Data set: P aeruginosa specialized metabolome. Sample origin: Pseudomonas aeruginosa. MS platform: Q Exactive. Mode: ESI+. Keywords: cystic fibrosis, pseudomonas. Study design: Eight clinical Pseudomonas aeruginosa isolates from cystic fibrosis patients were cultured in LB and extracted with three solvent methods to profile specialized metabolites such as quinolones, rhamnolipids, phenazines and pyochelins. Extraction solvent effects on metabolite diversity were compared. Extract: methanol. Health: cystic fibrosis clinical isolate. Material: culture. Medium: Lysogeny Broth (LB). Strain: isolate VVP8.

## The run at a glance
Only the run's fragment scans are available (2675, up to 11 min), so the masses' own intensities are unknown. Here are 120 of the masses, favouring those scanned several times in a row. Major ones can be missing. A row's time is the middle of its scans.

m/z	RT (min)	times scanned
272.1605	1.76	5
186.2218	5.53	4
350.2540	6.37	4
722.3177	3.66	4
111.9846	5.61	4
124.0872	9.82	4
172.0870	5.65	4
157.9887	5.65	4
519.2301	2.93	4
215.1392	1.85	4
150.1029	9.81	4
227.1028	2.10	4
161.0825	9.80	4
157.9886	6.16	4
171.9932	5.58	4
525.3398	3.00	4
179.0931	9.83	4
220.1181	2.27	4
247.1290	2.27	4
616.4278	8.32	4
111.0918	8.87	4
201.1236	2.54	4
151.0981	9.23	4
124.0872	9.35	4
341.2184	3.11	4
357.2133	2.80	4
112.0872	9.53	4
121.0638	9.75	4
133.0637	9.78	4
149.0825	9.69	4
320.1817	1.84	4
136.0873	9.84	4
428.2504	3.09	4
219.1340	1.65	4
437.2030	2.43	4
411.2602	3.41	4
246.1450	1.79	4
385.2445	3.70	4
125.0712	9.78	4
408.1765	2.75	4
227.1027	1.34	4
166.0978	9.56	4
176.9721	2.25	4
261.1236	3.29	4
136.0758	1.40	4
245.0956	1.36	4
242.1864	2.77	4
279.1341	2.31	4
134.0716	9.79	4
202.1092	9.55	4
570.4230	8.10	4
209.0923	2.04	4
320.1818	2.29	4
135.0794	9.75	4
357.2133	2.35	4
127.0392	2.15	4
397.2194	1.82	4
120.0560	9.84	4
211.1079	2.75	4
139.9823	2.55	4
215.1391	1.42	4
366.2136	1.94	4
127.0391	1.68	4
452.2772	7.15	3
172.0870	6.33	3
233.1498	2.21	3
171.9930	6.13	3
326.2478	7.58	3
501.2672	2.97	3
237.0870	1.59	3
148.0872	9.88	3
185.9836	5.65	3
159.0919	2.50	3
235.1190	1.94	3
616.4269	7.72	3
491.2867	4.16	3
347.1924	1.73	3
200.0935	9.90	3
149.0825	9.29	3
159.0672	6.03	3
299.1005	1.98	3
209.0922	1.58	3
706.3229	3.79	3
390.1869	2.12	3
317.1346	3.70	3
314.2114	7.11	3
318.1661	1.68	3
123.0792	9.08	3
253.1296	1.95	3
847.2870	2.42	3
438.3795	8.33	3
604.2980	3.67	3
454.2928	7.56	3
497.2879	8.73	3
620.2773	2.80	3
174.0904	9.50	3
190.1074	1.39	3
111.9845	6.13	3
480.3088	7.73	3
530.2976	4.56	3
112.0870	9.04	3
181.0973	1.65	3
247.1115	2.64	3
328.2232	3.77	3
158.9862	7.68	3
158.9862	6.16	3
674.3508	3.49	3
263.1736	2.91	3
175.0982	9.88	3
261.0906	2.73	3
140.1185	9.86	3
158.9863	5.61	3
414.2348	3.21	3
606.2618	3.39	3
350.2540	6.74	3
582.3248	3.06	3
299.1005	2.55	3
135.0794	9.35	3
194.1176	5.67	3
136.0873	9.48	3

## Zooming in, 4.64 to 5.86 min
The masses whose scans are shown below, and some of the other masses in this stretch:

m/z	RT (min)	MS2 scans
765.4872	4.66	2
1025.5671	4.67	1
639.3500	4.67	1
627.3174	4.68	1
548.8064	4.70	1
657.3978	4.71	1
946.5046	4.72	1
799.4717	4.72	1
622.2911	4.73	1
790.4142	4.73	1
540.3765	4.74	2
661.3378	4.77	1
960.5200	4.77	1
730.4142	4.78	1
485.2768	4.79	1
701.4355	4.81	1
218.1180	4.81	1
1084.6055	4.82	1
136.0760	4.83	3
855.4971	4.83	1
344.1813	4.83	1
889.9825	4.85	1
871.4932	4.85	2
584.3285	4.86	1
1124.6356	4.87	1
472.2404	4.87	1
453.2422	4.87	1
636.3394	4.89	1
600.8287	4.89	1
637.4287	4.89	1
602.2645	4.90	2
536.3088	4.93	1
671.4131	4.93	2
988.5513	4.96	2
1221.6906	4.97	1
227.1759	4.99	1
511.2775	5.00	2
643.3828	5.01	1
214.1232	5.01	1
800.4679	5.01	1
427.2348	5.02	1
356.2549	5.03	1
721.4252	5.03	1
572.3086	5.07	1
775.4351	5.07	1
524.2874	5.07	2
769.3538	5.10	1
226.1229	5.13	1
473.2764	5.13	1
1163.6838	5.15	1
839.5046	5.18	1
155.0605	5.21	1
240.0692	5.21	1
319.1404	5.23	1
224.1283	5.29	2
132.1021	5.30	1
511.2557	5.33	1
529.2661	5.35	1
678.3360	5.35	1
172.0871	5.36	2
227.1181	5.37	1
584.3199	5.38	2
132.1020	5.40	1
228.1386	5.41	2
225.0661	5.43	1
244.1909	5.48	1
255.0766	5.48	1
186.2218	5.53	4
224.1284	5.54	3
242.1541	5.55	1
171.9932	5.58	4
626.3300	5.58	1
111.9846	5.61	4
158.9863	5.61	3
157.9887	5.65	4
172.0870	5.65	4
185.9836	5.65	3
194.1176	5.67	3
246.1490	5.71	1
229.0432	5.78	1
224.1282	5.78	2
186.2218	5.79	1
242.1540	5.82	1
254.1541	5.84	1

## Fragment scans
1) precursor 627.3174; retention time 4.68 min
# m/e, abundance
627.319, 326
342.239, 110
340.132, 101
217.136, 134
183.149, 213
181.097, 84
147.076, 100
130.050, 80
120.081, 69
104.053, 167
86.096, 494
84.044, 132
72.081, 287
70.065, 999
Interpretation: C28H47N6O8S+; most likely C28H46N6O8S as [M+H]+. No structure assigned. (p = 0.91). Likely class: Polypeptides. This scan alone may not settle the call.
Structure candidates for C28H46N6O8S [M+H]+, most likely first: CCC(C)C(NC(=O)C(CCSC)NC(=O)C1CCCN1C(=O)C1CCC(=O)N1)C(=O)NCC(=O)NC(C(=O)O)C(C)C (in silico), p=0.17; other, p=0.83

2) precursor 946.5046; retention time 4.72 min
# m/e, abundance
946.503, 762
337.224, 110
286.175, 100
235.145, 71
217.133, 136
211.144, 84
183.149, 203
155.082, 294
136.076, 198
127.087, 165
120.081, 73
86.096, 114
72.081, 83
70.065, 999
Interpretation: Ion formula probably C48H68N9O11+. (p = 0.77) Likely class: Carboxylic acids and derivatives.

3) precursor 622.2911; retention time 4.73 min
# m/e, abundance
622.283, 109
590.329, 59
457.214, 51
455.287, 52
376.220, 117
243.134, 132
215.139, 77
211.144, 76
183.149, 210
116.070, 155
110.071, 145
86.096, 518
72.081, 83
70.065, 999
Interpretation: Fragments with one fitting formula: 116.070 C5H10NO2+, 110.071 C5H8N3+, 86.096 C5H12N+, 72.081 C4H10N+, 70.065 C4H8N+. Formula candidates: C23H45N5NaO13+ 0.23. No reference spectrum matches.

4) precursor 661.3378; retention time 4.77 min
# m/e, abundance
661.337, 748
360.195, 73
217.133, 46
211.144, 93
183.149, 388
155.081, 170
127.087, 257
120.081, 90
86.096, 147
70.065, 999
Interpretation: Ion formula probably C32H49N6O7S+. (p = 0.54)

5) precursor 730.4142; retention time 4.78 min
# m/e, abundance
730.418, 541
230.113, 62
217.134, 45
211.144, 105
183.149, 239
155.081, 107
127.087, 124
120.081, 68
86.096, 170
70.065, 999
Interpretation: Fragments with one fitting formula: 155.081 C7H11N2O2+, 127.087 C6H11N2O+, 120.081 C8H10N+, 86.096 C5H12N+, 70.065 C4H8N+. No confident formula. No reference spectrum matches.

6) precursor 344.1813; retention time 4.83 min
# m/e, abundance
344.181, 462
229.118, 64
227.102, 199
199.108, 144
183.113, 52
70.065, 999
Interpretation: Tentatively Pro-Glu-Val, CC(C)C(NC(=O)C(CCC(=O)O)NC(=O)C1CCCN1)C(=O)O or a related isomer (C15H25N3O6, [M+H]+). (p = 0.53). Likely class: Carboxylic acids and derivatives.
Structure candidates for C15H25N3O6 [M+H]+, most likely first: Pro-Glu-Val, CC(C)C(NC(=O)C(CCC(=O)O)NC(=O)C1CCCN1)C(=O)O, p=0.45; other, p=0.55

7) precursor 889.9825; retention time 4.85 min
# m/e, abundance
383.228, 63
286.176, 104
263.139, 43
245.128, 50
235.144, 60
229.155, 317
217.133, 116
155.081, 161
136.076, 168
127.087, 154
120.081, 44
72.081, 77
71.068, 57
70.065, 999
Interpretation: Fragments with one fitting formula: 155.081 C7H11N2O2+, 136.076 C8H10NO+, 127.087 C6H11N2O+, 72.081 C4H10N+, 70.065 C4H8N+. No confident formula. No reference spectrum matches.

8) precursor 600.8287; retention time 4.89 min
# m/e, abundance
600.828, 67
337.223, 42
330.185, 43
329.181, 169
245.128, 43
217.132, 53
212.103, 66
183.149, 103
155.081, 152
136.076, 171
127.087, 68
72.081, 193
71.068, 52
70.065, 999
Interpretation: Fragments with one fitting formula: 155.081 C7H11N2O2+, 136.076 C8H10NO+, 127.087 C6H11N2O+, 72.081 C4H10N+, 70.065 C4H8N+. No confident formula. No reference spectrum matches.

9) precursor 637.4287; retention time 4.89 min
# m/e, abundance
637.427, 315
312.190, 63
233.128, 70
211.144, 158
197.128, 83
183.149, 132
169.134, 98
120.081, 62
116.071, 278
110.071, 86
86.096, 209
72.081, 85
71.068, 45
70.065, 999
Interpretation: Fragments with one fitting formula: 169.134 C9H17N2O+, 116.071 C5H10NO2+, 110.071 C5H8N3+, 86.096 C5H12N+, 70.065 C4H8N+. Formula candidates: C32H57N6O7+ 0.34. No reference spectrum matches.

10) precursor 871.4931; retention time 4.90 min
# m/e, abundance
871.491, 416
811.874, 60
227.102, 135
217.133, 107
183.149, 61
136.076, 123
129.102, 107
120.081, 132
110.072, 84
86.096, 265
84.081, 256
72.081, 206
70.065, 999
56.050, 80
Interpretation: Fragments: 86.096 C5H12N+, 84.081 C5H10N+, 72.081 C4H10N+, 70.065 C4H8N+. Ion formula probably C43H67N8O11+. (p = 0.73)

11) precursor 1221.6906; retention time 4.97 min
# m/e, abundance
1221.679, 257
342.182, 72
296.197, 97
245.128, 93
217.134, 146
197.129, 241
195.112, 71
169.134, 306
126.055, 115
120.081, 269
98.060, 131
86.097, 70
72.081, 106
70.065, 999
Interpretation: Fragments with one fitting formula: 169.134 C9H17N2O+, 126.055 C6H8NO2+, 120.081 C8H10N+, 98.060 C5H8NO+, 70.065 C4H8N+. No confident formula. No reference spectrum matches.

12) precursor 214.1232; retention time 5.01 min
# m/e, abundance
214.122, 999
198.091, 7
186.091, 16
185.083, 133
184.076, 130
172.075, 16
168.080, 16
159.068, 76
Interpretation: Neutral losses: C2H4 to 186.091, C3H6 to 172.075, C2H6O to 168.080. Formula candidates: C14H16NO+ 0.88. The first would be C14H15NO as [M+H]+. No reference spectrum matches.

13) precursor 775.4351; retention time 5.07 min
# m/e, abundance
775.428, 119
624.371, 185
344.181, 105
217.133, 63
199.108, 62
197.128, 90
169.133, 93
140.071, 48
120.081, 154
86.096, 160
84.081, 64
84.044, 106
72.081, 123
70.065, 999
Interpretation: Fragments with one fitting formula: 120.081 C8H10N+, 86.096 C5H12N+, 84.044 C4H6NO+, 72.081 C4H10N+, 70.065 C4H8N+. No confident formula. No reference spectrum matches.

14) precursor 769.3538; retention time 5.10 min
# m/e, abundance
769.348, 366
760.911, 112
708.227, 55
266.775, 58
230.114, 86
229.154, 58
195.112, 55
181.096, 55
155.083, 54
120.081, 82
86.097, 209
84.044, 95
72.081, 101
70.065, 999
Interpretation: C39H50N6NaO9+; most likely C39H50N6O9 as [M+Na]+. No structure assigned. (p = 0.90) Likely class: Polypeptides. This scan alone may not settle the call.

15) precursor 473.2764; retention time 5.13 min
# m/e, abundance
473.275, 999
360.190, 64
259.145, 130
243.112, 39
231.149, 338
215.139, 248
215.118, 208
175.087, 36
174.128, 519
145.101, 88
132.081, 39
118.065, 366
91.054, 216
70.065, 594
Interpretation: Ion formula probably C25H37N4O5+. (p = 0.71)

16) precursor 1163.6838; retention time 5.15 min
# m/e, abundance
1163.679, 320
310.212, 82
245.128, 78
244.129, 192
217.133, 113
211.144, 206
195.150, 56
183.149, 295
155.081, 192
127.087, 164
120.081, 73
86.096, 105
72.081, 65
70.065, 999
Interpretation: Fragments with one fitting formula: 155.081 C7H11N2O2+, 127.087 C6H11N2O+, 120.081 C8H10N+, 86.096 C5H12N+, 70.065 C4H8N+. No confident formula. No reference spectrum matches.

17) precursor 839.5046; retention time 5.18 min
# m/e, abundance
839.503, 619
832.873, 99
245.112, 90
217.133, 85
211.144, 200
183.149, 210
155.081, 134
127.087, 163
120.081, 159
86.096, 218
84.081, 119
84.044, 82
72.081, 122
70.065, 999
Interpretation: Fragments with one fitting formula: 155.081 C7H11N2O2+, 127.087 C6H11N2O+, 120.081 C8H10N+, 86.096 C5H12N+, 70.065 C4H8N+. No confident formula. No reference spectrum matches.

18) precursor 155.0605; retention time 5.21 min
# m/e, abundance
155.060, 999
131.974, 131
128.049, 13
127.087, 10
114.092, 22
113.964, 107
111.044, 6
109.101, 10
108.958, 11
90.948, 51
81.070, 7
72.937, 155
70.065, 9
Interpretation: Fragments with one fitting formula: 128.049 C9H6N+. No confident formula. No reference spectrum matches.

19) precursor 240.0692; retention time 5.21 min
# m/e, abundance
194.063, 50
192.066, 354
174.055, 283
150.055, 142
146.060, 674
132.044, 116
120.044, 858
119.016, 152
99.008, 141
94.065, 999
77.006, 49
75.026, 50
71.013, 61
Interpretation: Neutral losses: CH4S to 192.066. Assigned ions: 192.066 C10H10NO3+, 146.060 C9H8NO+, 120.044 C7H6NO+, 94.065 C6H8N+. [M+H]+ of C11H13NO3S; best candidate, uncertain: Thiobutacin, CSC(CC(=O)c1ccccc1N)C(=O)O. (p = 0.67).
Structure candidates for C11H13NO3S [M+H]+, most likely first: Thiobutacin, CSC(CC(=O)c1ccccc1N)C(=O)O, p=0.67; 4-anilino-2-methylsulfanyl-4-oxobutanoic acid, CSC(CC(=O)Nc1ccccc1)C(=O)O, p=0.06; other, p=0.27

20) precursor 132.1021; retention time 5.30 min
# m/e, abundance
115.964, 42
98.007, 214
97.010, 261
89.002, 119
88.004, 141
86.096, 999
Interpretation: C6H14NO2+; most likely C6H13NO2 as [M+H]+. No structure assigned. (p = 1.00). Likely class: Carboxylic acids and derivatives.
Structure candidates for C6H13NO2 [M+H]+, most likely first: Leucine, CC(C)CC(N)C(=O)O, p=0.13; Isoleucine, CCC(C)C(N)C(=O)O, p=0.06; Norleucine, CCCCC(N)C(=O)O, p=0.04; other, p=0.77

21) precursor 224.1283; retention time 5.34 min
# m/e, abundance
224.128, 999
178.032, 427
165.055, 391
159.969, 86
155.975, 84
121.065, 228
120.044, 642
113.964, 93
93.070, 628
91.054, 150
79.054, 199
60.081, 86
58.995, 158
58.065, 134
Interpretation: The ion is C12H18NO3+. (p = 0.94)

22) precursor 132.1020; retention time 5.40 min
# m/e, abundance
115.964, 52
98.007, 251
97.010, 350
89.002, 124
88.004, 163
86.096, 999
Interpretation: C6H14NO2+; most likely C6H13NO2 as [M+H]+. No structure assigned. (p = 0.99).
Structure candidates for C6H13NO2 [M+H]+, most likely first: Leucine, CC(C)CC(N)C(=O)O, p=0.13; Isoleucine, CCC(C)C(N)C(=O)O, p=0.06; Norleucine, CCCCC(N)C(=O)O, p=0.04; other, p=0.77

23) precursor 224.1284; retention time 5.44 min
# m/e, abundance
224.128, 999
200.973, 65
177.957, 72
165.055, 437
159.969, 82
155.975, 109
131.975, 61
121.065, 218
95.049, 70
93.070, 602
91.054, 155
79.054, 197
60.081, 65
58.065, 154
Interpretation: Fragment formulas: 165.055 C9H9O3+, 121.065 C8H9O+, 93.070 C7H9+, 79.054 C6H7+. The ion is C12H18NO3+. (p = 1.00).
Structure candidates for C12H18NO3 [M]+, most likely first: tyrosine betaine, C[N+](C)(C)C(Cc1ccc(O)cc1)C(=O)O, p=0.10; C[N+](C)(C)CC(OC(=O)O)c1ccccc1 (in silico), p=0.05; other, p=0.85

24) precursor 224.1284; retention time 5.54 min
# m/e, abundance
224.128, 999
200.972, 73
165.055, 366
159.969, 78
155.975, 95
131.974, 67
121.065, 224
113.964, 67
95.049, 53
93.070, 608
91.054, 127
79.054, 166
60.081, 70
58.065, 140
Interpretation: The ion is C12H18NO3+. (p = 1.00).
Structure candidates for C12H18NO3 [M]+, most likely first: tyrosine betaine, C[N+](C)(C)C(Cc1ccc(O)cc1)C(=O)O, p=0.10; C[N+](C)(C)CC(OC(=O)O)c1ccccc1 (in silico), p=0.05; other, p=0.85

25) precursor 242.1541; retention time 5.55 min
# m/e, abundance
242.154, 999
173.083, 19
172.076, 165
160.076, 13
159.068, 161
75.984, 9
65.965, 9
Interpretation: Assigned product ions: 172.076 C11H10NO+, 160.076 C10H10NO+. The ion is C16H20NO+. (p = 1.00) Likely class: Quinolines and derivatives.

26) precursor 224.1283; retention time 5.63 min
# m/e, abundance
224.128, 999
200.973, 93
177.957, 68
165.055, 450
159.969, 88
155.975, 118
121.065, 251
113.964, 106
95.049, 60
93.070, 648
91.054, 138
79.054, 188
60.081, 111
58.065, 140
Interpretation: Fragment formulas: 165.055 C9H9O3+, 93.070 C7H9+. The ion is C12H18NO3+. (p = 1.00)

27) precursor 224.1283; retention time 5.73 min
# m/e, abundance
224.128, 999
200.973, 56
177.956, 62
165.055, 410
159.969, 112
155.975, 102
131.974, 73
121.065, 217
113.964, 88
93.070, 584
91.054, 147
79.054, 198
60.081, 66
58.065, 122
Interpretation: Assigned product ions: 165.055 C9H9O3+, 121.065 C8H9O+, 93.070 C7H9+, 79.054 C6H7+. The ion is C12H18NO3+. (p = 1.00)

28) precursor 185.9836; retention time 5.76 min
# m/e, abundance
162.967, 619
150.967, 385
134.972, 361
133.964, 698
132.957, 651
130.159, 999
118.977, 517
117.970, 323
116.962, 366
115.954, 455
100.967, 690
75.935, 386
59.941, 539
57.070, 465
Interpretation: Likely inorganic or metal-containing ion. (p = 0.80)

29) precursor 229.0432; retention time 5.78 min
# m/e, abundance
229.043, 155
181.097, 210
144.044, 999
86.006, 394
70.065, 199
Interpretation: Likely Indothiazinone, O=C(c1nccs1)c1c[nH]c2ccccc12 (C12H8N2OS, [M+H]+). (p = 0.79). Likely class: Indoles and derivatives.
Structure candidates for C12H8N2OS [M+H]+, most likely first: Indothiazinone, O=C(c1nccs1)c1c[nH]c2ccccc12, p=0.79; other, p=0.21

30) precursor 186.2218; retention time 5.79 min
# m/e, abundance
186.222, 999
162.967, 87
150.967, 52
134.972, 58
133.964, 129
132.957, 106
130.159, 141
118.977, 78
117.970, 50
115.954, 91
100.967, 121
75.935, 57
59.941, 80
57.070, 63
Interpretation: Neutral losses: C4H8 to 130.159. Assigned product ions: 130.159 C8H20N+, 57.070 C4H9+. The ion is C12H28N+.

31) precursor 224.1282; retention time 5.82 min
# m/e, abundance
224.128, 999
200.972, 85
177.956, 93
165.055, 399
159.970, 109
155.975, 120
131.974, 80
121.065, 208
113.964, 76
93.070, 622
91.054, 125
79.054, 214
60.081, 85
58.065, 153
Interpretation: The ion is C12H18NO3+. (p = 1.00)

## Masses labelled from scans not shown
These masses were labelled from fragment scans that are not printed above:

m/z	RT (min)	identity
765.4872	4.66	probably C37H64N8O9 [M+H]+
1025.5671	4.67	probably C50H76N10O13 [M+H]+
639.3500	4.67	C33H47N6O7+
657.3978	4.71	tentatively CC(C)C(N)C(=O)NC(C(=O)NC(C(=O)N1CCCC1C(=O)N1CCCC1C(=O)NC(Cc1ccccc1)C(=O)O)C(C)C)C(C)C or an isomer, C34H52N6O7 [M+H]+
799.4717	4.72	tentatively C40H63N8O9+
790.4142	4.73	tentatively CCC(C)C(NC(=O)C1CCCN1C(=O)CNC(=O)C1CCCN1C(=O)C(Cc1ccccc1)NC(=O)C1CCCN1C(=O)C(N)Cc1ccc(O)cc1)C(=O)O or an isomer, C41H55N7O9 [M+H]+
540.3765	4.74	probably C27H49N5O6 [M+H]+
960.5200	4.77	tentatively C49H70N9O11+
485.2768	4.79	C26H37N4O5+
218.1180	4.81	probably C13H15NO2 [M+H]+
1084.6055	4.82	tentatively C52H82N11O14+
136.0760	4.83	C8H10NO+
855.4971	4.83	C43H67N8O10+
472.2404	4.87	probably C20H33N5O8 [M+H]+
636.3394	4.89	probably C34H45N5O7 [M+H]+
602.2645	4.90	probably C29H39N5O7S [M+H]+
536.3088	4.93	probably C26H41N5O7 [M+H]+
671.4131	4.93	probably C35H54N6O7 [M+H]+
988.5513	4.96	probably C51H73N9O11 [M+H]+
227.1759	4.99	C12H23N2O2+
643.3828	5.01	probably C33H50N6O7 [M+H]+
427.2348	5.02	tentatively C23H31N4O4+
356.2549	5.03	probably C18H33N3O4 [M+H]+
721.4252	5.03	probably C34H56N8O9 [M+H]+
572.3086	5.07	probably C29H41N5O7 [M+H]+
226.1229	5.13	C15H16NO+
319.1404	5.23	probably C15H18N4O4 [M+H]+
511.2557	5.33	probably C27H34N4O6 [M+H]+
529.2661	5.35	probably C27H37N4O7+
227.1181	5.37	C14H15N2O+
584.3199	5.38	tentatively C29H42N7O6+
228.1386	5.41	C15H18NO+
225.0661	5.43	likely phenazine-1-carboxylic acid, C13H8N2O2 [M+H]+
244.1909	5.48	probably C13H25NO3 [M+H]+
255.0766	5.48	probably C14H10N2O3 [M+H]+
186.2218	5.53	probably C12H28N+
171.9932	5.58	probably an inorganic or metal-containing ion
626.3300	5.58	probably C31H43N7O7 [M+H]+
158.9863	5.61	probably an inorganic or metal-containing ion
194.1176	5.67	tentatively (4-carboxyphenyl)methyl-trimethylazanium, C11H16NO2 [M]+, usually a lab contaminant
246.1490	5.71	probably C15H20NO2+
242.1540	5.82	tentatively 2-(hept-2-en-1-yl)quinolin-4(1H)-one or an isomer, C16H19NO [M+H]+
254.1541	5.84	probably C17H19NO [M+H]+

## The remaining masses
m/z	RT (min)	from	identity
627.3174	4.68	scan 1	probably C28H46N6O8S [M+H]+
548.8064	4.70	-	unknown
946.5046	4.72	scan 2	tentatively C48H68N9O11+
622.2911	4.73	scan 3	unknown
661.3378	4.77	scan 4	tentatively C32H49N6O7S+
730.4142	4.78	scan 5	unknown
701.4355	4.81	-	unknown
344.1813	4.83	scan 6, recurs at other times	tentatively Pro-Glu-Val or an isomer, C15H25N3O6 [M+H]+ (perhaps background, or a peak's tail)
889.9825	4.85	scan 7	unknown
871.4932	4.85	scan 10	tentatively C43H67N8O11+
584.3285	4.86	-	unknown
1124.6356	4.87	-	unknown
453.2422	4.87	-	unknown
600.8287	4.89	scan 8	unknown
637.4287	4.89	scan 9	unknown
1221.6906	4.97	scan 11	unknown
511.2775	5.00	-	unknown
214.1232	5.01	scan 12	unknown
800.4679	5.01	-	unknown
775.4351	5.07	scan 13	unknown
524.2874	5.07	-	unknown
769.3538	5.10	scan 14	probably C39H50N6O9 [M+Na]+
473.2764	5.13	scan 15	tentatively C25H37N4O5+
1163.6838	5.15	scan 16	unknown
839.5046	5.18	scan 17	unknown
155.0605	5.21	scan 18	unknown
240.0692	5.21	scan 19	tentatively Thiobutacin, C11H13NO3S [M+H]+
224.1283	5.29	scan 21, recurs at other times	C12H18NO3+ (perhaps background, or a peak's tail)
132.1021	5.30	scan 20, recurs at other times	probably C6H13NO2 [M+H]+ (perhaps background, or a peak's tail)
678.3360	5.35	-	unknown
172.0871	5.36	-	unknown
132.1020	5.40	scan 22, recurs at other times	probably C6H13NO2 [M+H]+ (perhaps background, or a peak's tail)
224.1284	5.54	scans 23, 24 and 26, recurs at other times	C12H18NO3+ (perhaps background, or a peak's tail)
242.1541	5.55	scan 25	C16H20NO+
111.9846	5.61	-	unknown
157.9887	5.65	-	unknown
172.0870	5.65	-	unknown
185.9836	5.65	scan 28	probably an inorganic or metal-containing ion
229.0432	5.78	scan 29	likely Indothiazinone, C12H8N2OS [M+H]+
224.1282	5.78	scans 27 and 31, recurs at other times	C12H18NO3+ (perhaps background, or a peak's tail)
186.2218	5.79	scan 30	probably C12H28N+